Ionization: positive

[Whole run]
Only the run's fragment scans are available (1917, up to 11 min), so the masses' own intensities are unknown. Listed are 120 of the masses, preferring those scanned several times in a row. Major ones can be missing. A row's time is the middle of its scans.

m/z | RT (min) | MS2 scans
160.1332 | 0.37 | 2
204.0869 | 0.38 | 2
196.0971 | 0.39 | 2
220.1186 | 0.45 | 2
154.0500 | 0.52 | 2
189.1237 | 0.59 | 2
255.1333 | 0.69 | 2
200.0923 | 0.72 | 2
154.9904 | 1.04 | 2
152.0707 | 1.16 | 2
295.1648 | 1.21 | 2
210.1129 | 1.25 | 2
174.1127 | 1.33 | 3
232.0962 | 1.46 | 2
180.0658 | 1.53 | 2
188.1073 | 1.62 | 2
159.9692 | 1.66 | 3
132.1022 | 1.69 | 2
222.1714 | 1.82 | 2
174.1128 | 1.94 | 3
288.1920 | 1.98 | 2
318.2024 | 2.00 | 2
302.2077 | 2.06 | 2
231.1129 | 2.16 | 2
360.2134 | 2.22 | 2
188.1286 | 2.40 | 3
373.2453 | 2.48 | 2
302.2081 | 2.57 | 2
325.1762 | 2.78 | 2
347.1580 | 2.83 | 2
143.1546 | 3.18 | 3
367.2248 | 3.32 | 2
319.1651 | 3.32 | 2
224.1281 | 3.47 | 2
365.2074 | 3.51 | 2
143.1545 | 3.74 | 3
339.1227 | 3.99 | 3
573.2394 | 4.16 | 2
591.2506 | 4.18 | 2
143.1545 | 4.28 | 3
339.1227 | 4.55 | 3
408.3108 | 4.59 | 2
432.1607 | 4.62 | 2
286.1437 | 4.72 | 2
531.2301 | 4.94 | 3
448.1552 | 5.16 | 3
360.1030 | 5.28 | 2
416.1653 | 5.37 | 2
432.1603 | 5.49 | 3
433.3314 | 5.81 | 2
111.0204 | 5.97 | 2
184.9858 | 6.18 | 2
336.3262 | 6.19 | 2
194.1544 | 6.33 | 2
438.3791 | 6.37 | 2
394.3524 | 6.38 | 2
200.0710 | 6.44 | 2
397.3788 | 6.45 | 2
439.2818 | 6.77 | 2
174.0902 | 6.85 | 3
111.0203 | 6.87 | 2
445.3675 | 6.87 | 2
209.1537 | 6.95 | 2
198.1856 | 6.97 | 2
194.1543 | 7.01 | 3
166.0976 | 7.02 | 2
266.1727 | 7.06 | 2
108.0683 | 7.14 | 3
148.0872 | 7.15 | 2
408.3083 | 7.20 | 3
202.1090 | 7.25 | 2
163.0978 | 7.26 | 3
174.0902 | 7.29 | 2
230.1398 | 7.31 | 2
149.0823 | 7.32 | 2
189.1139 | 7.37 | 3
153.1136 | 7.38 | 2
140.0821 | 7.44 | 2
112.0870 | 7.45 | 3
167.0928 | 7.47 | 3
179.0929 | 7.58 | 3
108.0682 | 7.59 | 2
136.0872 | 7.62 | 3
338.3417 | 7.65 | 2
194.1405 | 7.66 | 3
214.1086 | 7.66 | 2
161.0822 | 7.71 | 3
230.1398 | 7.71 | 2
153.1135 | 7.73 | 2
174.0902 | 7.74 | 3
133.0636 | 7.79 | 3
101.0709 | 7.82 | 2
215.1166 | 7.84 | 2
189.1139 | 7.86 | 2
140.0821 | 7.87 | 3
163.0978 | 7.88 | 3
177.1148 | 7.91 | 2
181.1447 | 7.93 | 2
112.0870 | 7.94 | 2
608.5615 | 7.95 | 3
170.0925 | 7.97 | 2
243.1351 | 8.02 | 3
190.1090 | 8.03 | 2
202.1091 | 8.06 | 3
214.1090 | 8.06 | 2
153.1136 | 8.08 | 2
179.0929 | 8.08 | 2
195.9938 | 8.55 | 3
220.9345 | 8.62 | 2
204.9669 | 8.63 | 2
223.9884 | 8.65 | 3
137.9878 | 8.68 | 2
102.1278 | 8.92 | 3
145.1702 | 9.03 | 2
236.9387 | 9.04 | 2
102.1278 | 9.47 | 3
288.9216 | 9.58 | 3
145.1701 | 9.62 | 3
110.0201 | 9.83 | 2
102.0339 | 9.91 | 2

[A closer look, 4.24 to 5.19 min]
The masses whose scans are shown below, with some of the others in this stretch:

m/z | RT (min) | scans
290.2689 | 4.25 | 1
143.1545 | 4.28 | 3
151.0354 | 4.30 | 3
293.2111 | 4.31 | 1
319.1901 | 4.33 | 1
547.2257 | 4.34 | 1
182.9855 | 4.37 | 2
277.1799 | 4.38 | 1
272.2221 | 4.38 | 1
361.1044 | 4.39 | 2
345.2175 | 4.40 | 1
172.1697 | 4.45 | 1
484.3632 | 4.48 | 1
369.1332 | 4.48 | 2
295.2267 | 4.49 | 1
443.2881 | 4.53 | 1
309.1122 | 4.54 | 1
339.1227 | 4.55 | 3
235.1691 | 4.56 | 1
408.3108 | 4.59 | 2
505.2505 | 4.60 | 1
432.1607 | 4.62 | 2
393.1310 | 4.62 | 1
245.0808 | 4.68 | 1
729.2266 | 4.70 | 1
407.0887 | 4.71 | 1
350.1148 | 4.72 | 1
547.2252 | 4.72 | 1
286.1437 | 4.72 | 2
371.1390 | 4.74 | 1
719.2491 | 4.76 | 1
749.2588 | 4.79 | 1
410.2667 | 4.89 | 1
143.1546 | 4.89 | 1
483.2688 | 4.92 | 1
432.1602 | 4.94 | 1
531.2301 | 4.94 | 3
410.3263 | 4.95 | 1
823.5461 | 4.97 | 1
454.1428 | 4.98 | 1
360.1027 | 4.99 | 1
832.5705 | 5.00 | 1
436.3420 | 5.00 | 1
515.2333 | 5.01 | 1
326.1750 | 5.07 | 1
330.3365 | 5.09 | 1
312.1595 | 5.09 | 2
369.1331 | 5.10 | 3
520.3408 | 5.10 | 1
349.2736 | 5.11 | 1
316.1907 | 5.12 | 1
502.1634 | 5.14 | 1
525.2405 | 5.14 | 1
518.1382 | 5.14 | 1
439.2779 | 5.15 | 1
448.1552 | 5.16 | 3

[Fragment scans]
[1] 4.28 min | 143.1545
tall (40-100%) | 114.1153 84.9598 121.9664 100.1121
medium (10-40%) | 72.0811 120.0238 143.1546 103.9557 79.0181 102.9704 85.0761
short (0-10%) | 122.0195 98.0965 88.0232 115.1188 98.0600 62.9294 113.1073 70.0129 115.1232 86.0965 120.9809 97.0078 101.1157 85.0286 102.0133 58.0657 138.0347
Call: Likely formula C8H18N2 ([M+H]+, ion C8H19N2+).
Peak formulas, by exact mass: m/z 72.0811 C4H10N+ loss of C4H9N | m/z 85.0761 C4H9N2+ loss of C4H10 | m/z 86.0965 C5H12N+ loss of C3H7N | m/z 98.0965 C6H12N+ loss of C2H7N | m/z 100.1121 C6H14N+ loss of C2H5N | m/z 113.1073 C6H13N2+ loss of C2H6 | m/z 115.1232 C6H15N2+ loss of C2H4 | m/z 143.1546 C8H19N2+ precursor

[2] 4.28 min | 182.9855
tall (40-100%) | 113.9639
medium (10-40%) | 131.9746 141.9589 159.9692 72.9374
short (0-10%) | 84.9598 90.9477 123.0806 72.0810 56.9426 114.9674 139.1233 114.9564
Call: Reads as inorganic or metal-containing ion.

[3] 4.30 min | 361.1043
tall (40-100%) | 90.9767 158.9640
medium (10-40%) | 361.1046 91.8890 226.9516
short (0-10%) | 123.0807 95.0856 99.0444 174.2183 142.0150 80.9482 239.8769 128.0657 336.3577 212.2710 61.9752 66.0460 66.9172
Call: The ion is C20H18NaO5+. This ion alone may not settle the call. Much of the strong signal is not assigned to this ion.

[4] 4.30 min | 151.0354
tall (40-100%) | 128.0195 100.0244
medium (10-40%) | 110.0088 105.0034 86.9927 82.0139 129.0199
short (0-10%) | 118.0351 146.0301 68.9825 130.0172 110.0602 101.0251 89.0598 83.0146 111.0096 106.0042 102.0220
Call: Likely magnesium adduct ion: MgC5H7N2O2+.

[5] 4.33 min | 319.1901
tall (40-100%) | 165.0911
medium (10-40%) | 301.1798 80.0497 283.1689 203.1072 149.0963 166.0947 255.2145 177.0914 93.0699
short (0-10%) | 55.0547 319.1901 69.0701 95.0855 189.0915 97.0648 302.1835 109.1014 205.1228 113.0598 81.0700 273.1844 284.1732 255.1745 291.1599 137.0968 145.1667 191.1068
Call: Likely formula C19H26O4 ([M+H]+, ion C19H27O4+).
Possible structures for C19H26O4 [M+H]+ (probability): Cc1c(C)c2c(c(C)c1O)C=CC(C)(CCCC(C)C(=O)O)O2 (in silico), p=11% | none of these, p=89%
Peak formulas, by exact mass: m/z 55.0547 C4H7+ | m/z 69.0701 C5H9+ | m/z 81.0700 C6H9+ | m/z 93.0699 C7H9+ | m/z 95.0855 C7H11+ | m/z 97.0648 C6H9O+ | m/z 109.1014 C8H13+ | m/z 113.0598 C6H9O2+ | m/z 137.0968 C9H13O+ loss of C10H14O3 | m/z 149.0963 C10H13O+ loss of C9H14O3 | m/z 165.0911 C10H13O2+ loss of C9H14O2 | m/z 177.0914 C11H13O2+ loss of C8H14O2 | m/z 189.0915 C12H13O2+ loss of C7H14O2 | m/z 191.1068 C12H15O2+ loss of C7H12O2 | m/z 203.1072 C13H15O2+ loss of C6H12O2 | m/z 205.1228 C13H17O2+ loss of C6H10O2 | m/z 255.1745 C18H23O+ loss of CH2O2 + H2O | m/z 273.1844 C18H25O2+ loss of CH2O2 | m/z 283.1689 C19H23O2+ loss of 2 H2O | m/z 291.1599 C17H23O4+ loss of C2H4 | m/z 301.1798 C19H25O3+ loss of H2O | m/z 319.1901 C19H27O4+ precursor

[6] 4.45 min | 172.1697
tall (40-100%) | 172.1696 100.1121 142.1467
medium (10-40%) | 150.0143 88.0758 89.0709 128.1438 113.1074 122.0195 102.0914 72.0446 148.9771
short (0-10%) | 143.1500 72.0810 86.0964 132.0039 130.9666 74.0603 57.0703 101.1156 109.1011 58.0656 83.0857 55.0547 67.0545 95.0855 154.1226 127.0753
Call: Likely formula C10H21NO ([M+H]+, ion C10H22NO+).
Possible structures for C10H21NO [M+H]+ (probability): N,N-Dimethyloctanamide, CCCCCCCC(=O)N(C)C, p=8% | N-pentylpentanamide, CCCCCNC(=O)CCCC, p=5% | Decanamide, CCCCCCCCCC(N)=O, p=5% | none of these, p=82%
Peak formulas, by exact mass: m/z 55.0547 C4H7+ loss of C6H15NO | m/z 57.0703 C4H9+ loss of C6H13NO | m/z 58.0656 C3H8N+ loss of C7H14O | m/z 67.0545 C5H7+ | m/z 72.0446 C3H6NO+ loss of C7H16 | m/z 72.0810 C4H10N+ loss of C6H12O | m/z 74.0603 C3H8NO+ loss of C7H14 | m/z 83.0857 C6H11+ loss of C4H11NO | m/z 86.0964 C5H12N+ loss of C5H10O | m/z 88.0758 C4H10NO+ loss of C6H12 | m/z 95.0855 C7H11+ | m/z 100.1121 C6H14N+ loss of C4H8O | m/z 102.0914 C5H12NO+ loss of C5H10 | m/z 109.1011 C8H13+ | m/z 128.1438 C8H18N+ loss of C2H4O | m/z 172.1696 C10H22NO+ precursor

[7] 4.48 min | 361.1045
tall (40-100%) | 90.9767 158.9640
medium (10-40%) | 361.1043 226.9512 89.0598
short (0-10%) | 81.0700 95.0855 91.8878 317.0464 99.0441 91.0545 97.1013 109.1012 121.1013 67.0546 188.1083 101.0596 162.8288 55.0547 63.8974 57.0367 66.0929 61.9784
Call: The ion is C20H18NaO5+. This ion alone may not settle the call. Much of the strong signal is not assigned to this ion.

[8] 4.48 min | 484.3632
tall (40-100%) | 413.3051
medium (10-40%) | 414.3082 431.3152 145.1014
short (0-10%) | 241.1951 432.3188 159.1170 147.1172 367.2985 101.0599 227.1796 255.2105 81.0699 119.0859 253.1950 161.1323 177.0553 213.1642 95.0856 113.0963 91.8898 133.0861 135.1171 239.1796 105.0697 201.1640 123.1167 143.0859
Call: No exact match. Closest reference: trihydroxycholestanoic acid, CC(CCCC(C)C1CCC2C3C(O)CC4CC(O)CCC4(C)C3CC(O)C12C)C(=O)O ([M+NH4]+ 468.3684), shifted by +15.9949 (+O). So [M+NH4]+ of C27H46O6. The formula is firmer than the structure.
Peak formulas, by exact mass: m/z 81.0699 C6H9+ | m/z 95.0856 C7H11+ | m/z 105.0697 C8H9+ | m/z 113.0963 C7H13O+ | m/z 119.0859 C9H11+ | m/z 123.1167 C9H15+ | m/z 135.1171 C10H15+ | m/z 145.1014 C11H13+ | m/z 147.1172 C11H15+ | m/z 159.1170 C12H15+ | m/z 161.1323 C12H17+ | m/z 201.1640 C15H21+ | m/z 213.1642 C16H21+ | m/z 227.1796 C17H23+ | m/z 241.1951 C18H25+ | m/z 253.1950 C19H25+ | m/z 255.2105 C19H27+ | m/z 413.3051 C27H41O3+ | m/z 431.3152 C27H43O4+ loss of 2 H2O + NH3

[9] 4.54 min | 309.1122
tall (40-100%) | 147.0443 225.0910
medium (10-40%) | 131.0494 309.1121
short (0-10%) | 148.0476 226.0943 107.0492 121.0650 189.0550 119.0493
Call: Neutral formula C19H16O4 ([M+H]+); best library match Bisdemethoxycurcumin, SMILES O=C(C=Cc1ccc(O)cc1)CC(=O)C=Cc1ccc(O)cc1. Ambiguous: 5-hydroxy-1,7-bis(4-hydroxyphenyl)hepta-1,4,6-trien-3-one (O=C(C=Cc1ccc(O)cc1)C=C(O)C=Cc1ccc(O)cc1) fits too.
Peak formulas, by exact mass: m/z 107.0492 C7H7O+ | m/z 119.0493 C8H7O+ loss of C11H10O3 | m/z 121.0650 C8H9O+ loss of C11H8O3 | m/z 131.0494 C9H7O+ loss of C10H10O3 | m/z 147.0443 C9H7O2+ loss of C10H10O2 | m/z 189.0550 C11H9O3+ loss of C8H8O | m/z 225.0910 C15H13O2+ loss of C4H4O2 | m/z 309.1121 C19H17O4+ precursor

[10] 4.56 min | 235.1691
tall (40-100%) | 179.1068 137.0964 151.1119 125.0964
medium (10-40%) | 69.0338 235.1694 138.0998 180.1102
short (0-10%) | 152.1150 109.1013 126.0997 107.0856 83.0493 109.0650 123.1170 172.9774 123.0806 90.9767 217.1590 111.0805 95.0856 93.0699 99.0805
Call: Likely formula C15H22O2 ([M+H]+, ion C15H23O2+).
Possible structures for C15H22O2 [M+H]+ (probability): CC(C)=CC(=O)CC(C)C1CCC(C)=CC1=O, p=25% | 3,7,11-trimethyl-9-oxododeca-2,7,10-trienal, CC(C)=CC(=O)C=C(C)CCCC(C)=CC=O, p=4% | CC(C)=CC(=O)CC1(C)C2CCC1(C)C(=O)C2, p=3% | none of these, p=68%
Peak formulas, by exact mass: m/z 69.0338 C4H5O+ loss of C11H18O | m/z 83.0493 C5H7O+ loss of C10H16O | m/z 107.0856 C8H11+ loss of C7H12O2 | m/z 109.1013 C8H13+ loss of C7H10O2 | m/z 125.0964 C8H13O+ loss of C7H10O | m/z 137.0964 C9H13O+ loss of C6H10O | m/z 151.1119 C10H15O+ loss of C5H8O | m/z 179.1068 C11H15O2+ loss of C4H8 | m/z 235.1694 C15H23O2+ precursor

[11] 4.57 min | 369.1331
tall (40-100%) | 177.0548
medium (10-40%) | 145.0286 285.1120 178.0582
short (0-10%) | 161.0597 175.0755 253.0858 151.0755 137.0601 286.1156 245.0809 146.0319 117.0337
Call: Likely curcumin, COc1cc(C=CC(=O)CC(=O)C=Cc2ccc(O)c(OC)c2)ccc1O (C21H20O6, [M+H]+).
Possible structures for C21H20O6 [M+H]+ (probability): curcumin, COc1cc(C=CC(=O)CC(=O)C=Cc2ccc(O)c(OC)c2)ccc1O, p=86% | none of these, p=14%
Peak formulas, by exact mass: m/z 145.0286 C9H5O2+ | m/z 151.0755 C9H11O2+ (piece *C=Cc1ccc(O)c(OC)c1) | m/z 161.0597 C10H9O2+ | m/z 175.0755 C11H11O2+ loss of C10H10O4 | m/z 177.0548 C10H9O3+ feruloyl acylium | m/z 253.0858 C16H13O3+ loss of C5H8O3 | m/z 285.1120 C17H17O4+ loss of C4H4O2

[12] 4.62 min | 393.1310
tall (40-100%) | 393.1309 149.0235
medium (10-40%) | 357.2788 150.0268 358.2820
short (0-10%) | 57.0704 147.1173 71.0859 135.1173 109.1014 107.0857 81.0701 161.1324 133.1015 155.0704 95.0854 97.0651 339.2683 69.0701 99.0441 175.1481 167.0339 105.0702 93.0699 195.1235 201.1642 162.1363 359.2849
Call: Likely formula C21H22O6 ([M+Na]+, ion C21H22NaO6+).
Peak formulas, by exact mass: m/z 57.0704 C4H9+ | m/z 69.0701 C5H9+ | m/z 71.0859 C5H11+ | m/z 81.0701 C6H9+ | m/z 93.0699 C7H9+ | m/z 95.0854 C7H11+ | m/z 97.0651 C6H9O+ | m/z 99.0441 C5H7O2+ | m/z 105.0702 C8H9+ | m/z 107.0857 C8H11+ | m/z 109.1014 C8H13+ | m/z 133.1015 C10H13+ | m/z 135.1173 C10H15+ | m/z 147.1173 C11H15+ | m/z 149.0235 C8H5O3+ | m/z 155.0704 C8H11O3+ | m/z 161.1324 C12H17+ | m/z 167.0339 C8H7O4+ | m/z 175.1481 C13H19+ | m/z 393.1309 C21H22NaO6+ precursor

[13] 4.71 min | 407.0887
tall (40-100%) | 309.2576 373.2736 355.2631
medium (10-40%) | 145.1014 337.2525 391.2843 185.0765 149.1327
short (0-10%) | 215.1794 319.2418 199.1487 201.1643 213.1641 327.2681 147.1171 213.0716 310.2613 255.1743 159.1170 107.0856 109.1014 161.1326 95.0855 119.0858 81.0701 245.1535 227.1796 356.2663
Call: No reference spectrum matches. Formula: undetermined. Fragments with one fitting formula: 149.1327 C11H17+, 147.1171 C11H15+, 145.1014 C11H13+.

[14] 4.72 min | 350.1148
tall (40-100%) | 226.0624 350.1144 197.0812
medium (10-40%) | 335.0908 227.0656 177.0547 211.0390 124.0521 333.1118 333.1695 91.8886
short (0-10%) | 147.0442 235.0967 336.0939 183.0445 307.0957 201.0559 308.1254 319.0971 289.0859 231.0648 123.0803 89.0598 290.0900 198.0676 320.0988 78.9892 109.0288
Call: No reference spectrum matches. Formula: undetermined. Fragments with one fitting formula: 123.0803 C8H11O+, 89.0598 C4H9O2+.

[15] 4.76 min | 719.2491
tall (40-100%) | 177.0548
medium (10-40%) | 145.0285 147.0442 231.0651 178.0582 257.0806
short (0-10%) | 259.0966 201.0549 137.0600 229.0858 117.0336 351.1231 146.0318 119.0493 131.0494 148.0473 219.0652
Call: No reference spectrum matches. Formula: undetermined. Fragments with one fitting formula: 137.0600 C8H9O2+.

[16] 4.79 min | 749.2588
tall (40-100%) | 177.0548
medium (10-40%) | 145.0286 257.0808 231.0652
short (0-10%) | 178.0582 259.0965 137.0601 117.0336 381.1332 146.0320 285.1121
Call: Ion formula probably C43H41O12+.
Peak formulas, by exact mass: m/z 137.0601 C8H9O2+ | m/z 145.0286 C9H5O2+ | m/z 177.0548 C10H9O3+ | m/z 231.0652 C13H11O4+ | m/z 257.0808 C15H13O4+ | m/z 259.0965 C15H15O4+

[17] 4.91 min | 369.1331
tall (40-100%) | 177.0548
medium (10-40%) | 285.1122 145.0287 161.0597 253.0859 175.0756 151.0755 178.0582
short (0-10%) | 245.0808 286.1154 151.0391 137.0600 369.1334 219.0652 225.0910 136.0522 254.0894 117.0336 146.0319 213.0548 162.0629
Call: [M+H]+ of curcumin (C21H20O6); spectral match. COc1cc(C=CC(=O)CC(=O)C=Cc2ccc(O)c(OC)c2)ccc1O The isomer COc1cc(C=CC(=O)C=C(O)C=Cc2ccc(O)c(OC)c2)ccc1O fits about as well. Class: Phenylpropanoids and polyketides / Diarylheptanoids.
Peak formulas, by exact mass: m/z 137.0600 C8H9O2+ | m/z 145.0287 C9H5O2+ | m/z 151.0391 C8H7O3+ | m/z 151.0755 C9H11O2+ | m/z 161.0597 C10H9O2+ | m/z 175.0756 C11H11O2+ loss of C10H10O4 | m/z 177.0548 C10H9O3+ loss of C11H12O3 | m/z 213.0548 C13H9O3+ loss of C8H12O3 | m/z 219.0652 C12H11O4+ loss of C9H10O2 | m/z 245.0808 C14H13O4+ loss of C7H8O2 | m/z 253.0859 C16H13O3+ loss of C5H8O3 | m/z 285.1122 C17H17O4+ loss of C4H4O2 | m/z 369.1334 C21H21O6+ precursor

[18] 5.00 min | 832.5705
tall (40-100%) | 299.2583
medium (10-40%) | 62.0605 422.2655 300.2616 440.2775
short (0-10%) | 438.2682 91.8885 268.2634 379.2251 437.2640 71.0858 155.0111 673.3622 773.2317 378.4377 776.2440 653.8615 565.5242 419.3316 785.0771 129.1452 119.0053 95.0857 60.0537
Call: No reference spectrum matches. Formula: undetermined. Fragments with one fitting formula: 71.0858 C5H11+, 62.0605 C2H8NO+.

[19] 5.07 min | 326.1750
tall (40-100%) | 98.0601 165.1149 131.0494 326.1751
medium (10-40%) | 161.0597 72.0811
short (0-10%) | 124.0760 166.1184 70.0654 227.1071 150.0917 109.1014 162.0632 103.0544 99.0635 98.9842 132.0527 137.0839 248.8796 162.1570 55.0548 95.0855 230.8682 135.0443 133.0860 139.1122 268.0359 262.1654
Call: The ion is C20H24NO3+. Likely class: Benzodioxoles.
Peak formulas, by exact mass: m/z 70.0654 C4H8N+ | m/z 72.0811 C4H10N+ | m/z 98.0601 C5H8NO+ | m/z 103.0544 C8H7+ | m/z 109.1014 C8H13+ | m/z 124.0760 C7H10NO+ | m/z 131.0494 C9H7O+ loss of C11H17NO2 | m/z 150.0917 C9H12NO+ loss of C11H12O2 | m/z 161.0597 C10H9O2+ loss of C10H15NO | m/z 165.1149 C10H15NO+• | m/z 227.1071 C15H15O2+ loss of C5H9NO | m/z 326.1751 C20H24NO3+ precursor

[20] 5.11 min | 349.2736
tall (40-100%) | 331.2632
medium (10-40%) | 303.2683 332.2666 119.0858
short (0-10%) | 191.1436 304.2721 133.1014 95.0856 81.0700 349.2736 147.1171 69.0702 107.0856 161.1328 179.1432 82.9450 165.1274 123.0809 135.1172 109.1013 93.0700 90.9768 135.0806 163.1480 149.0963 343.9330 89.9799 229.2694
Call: The ion is C22H37O3+.
Peak formulas, by exact mass: m/z 69.0702 C5H9+ | m/z 81.0700 C6H9+ | m/z 93.0700 C7H9+ | m/z 95.0856 C7H11+ | m/z 107.0856 C8H11+ | m/z 109.1013 C8H13+ | m/z 119.0858 C9H11+ | m/z 123.0809 C8H11O+ | m/z 133.1014 C10H13+ | m/z 135.0806 C9H11O+ | m/z 135.1172 C10H15+ | m/z 147.1171 C11H15+ | m/z 161.1328 C12H17+ loss of C10H20O3 | m/z 163.1480 C12H19+ loss of C10H18O3 | m/z 165.1274 C11H17O+ loss of C11H20O2 | m/z 179.1432 C12H19O+ loss of C10H18O2 | m/z 191.1436 C13H19O+ loss of C9H18O2 | m/z 303.2683 C21H35O+ loss of CH2O2 | m/z 331.2632 C22H35O2+ loss of H2O | m/z 349.2736 C22H37O3+ precursor

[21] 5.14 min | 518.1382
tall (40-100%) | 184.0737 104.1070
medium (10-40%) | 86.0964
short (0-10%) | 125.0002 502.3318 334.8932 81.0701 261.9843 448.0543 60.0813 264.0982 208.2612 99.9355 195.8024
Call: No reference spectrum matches. Candidate ion formulas, none certain: C18H29KN3O12+ 0.65. Top candidate: [M+K]+ of C18H29N3O12. If C18H29KN3O12+: assigned product ions: 104.1070 C5H14NO+, 86.0964 C5H12N+.

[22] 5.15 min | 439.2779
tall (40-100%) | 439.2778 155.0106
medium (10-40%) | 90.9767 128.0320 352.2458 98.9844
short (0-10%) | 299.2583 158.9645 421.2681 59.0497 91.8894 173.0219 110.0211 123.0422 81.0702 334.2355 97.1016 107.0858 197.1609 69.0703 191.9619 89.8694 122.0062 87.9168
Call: Likely formula C21H40N2O6 ([M+Na]+, ion C21H40N2NaO6+).
Peak formulas, by exact mass: m/z 59.0497 C3H7O+ | m/z 69.0703 C5H9+ | m/z 81.0702 C6H9+ | m/z 97.1016 C7H13+ | m/z 107.0858 C8H11+ | m/z 110.0211 C3H5NNaO2+ | m/z 123.0422 C5H8NaO2+ | m/z 128.0320 C3H7NNaO3+ | m/z 299.2583 C18H35O3+ loss of C3H5N2NaO3 | m/z 334.2355 C18H33NNaO3+ loss of C3H7NO3 | m/z 352.2458 C18H35NNaO4+ loss of C3H5NO2 | m/z 421.2681 C21H38N2NaO5+ loss of H2O | m/z 439.2778 C21H40N2NaO6+ precursor

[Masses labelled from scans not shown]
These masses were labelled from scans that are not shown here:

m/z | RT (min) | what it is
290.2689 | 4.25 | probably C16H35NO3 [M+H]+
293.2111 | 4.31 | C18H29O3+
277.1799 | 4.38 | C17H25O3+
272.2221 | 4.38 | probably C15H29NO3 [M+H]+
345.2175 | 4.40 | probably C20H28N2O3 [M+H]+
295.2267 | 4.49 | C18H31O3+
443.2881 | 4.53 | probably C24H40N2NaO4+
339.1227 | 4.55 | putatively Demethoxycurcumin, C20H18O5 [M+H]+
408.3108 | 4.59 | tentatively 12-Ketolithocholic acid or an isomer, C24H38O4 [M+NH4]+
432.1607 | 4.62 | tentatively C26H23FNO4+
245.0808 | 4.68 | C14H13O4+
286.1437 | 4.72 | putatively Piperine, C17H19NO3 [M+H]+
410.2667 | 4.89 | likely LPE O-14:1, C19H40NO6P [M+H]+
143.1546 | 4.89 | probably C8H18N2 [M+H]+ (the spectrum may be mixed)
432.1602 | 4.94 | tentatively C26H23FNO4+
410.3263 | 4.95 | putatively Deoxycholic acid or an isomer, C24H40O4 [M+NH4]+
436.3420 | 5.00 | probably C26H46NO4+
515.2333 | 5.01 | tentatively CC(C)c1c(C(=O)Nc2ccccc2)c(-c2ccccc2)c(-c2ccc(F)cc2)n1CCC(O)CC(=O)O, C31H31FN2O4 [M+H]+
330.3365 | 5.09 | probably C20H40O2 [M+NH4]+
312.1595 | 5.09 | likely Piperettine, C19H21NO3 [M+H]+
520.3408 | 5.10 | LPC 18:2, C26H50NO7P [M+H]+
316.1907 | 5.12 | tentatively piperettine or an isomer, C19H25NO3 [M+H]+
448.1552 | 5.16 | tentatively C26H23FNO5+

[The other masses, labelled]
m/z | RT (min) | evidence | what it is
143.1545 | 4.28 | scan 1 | probably C8H18N2 [M+H]+
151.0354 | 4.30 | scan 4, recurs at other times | probably a magnesium adduct ion (perhaps background, or a peak's tail)
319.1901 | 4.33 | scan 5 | probably C19H26O4 [M+H]+
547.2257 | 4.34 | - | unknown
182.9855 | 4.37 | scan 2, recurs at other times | probably an inorganic or metal-containing ion (perhaps background, or a peak's tail)
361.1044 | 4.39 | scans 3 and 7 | probably C20H18NaO5+ (the spectrum may be mixed)
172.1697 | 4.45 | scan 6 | probably C10H21NO [M+H]+
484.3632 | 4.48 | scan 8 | probably C27H46O6 [M+NH4]+
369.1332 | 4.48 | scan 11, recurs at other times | likely curcumin, C21H20O6 [M+H]+ (perhaps background, or a peak's tail)
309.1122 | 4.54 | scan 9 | putatively Bisdemethoxycurcumin or an isomer, C19H16O4 [M+H]+
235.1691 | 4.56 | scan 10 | probably C15H22O2 [M+H]+
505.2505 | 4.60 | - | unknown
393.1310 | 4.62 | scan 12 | probably C21H22O6 [M+Na]+
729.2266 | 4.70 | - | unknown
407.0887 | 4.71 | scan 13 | unknown
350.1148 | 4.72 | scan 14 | unknown
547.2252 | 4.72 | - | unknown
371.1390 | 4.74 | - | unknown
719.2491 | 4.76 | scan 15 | unknown
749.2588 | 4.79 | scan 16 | tentatively C43H41O12+
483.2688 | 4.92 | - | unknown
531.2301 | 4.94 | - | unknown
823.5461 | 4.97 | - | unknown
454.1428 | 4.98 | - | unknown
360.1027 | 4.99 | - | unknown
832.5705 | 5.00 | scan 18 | unknown
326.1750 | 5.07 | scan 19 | C20H24NO3+
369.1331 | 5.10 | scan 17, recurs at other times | putatively curcumin or an isomer, C21H20O6 [M+H]+ (perhaps background, or a peak's tail)
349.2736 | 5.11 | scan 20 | C22H37O3+
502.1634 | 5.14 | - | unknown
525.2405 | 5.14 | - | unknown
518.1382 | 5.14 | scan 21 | unknown
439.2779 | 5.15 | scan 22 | probably C21H40N2O6 [M+Na]+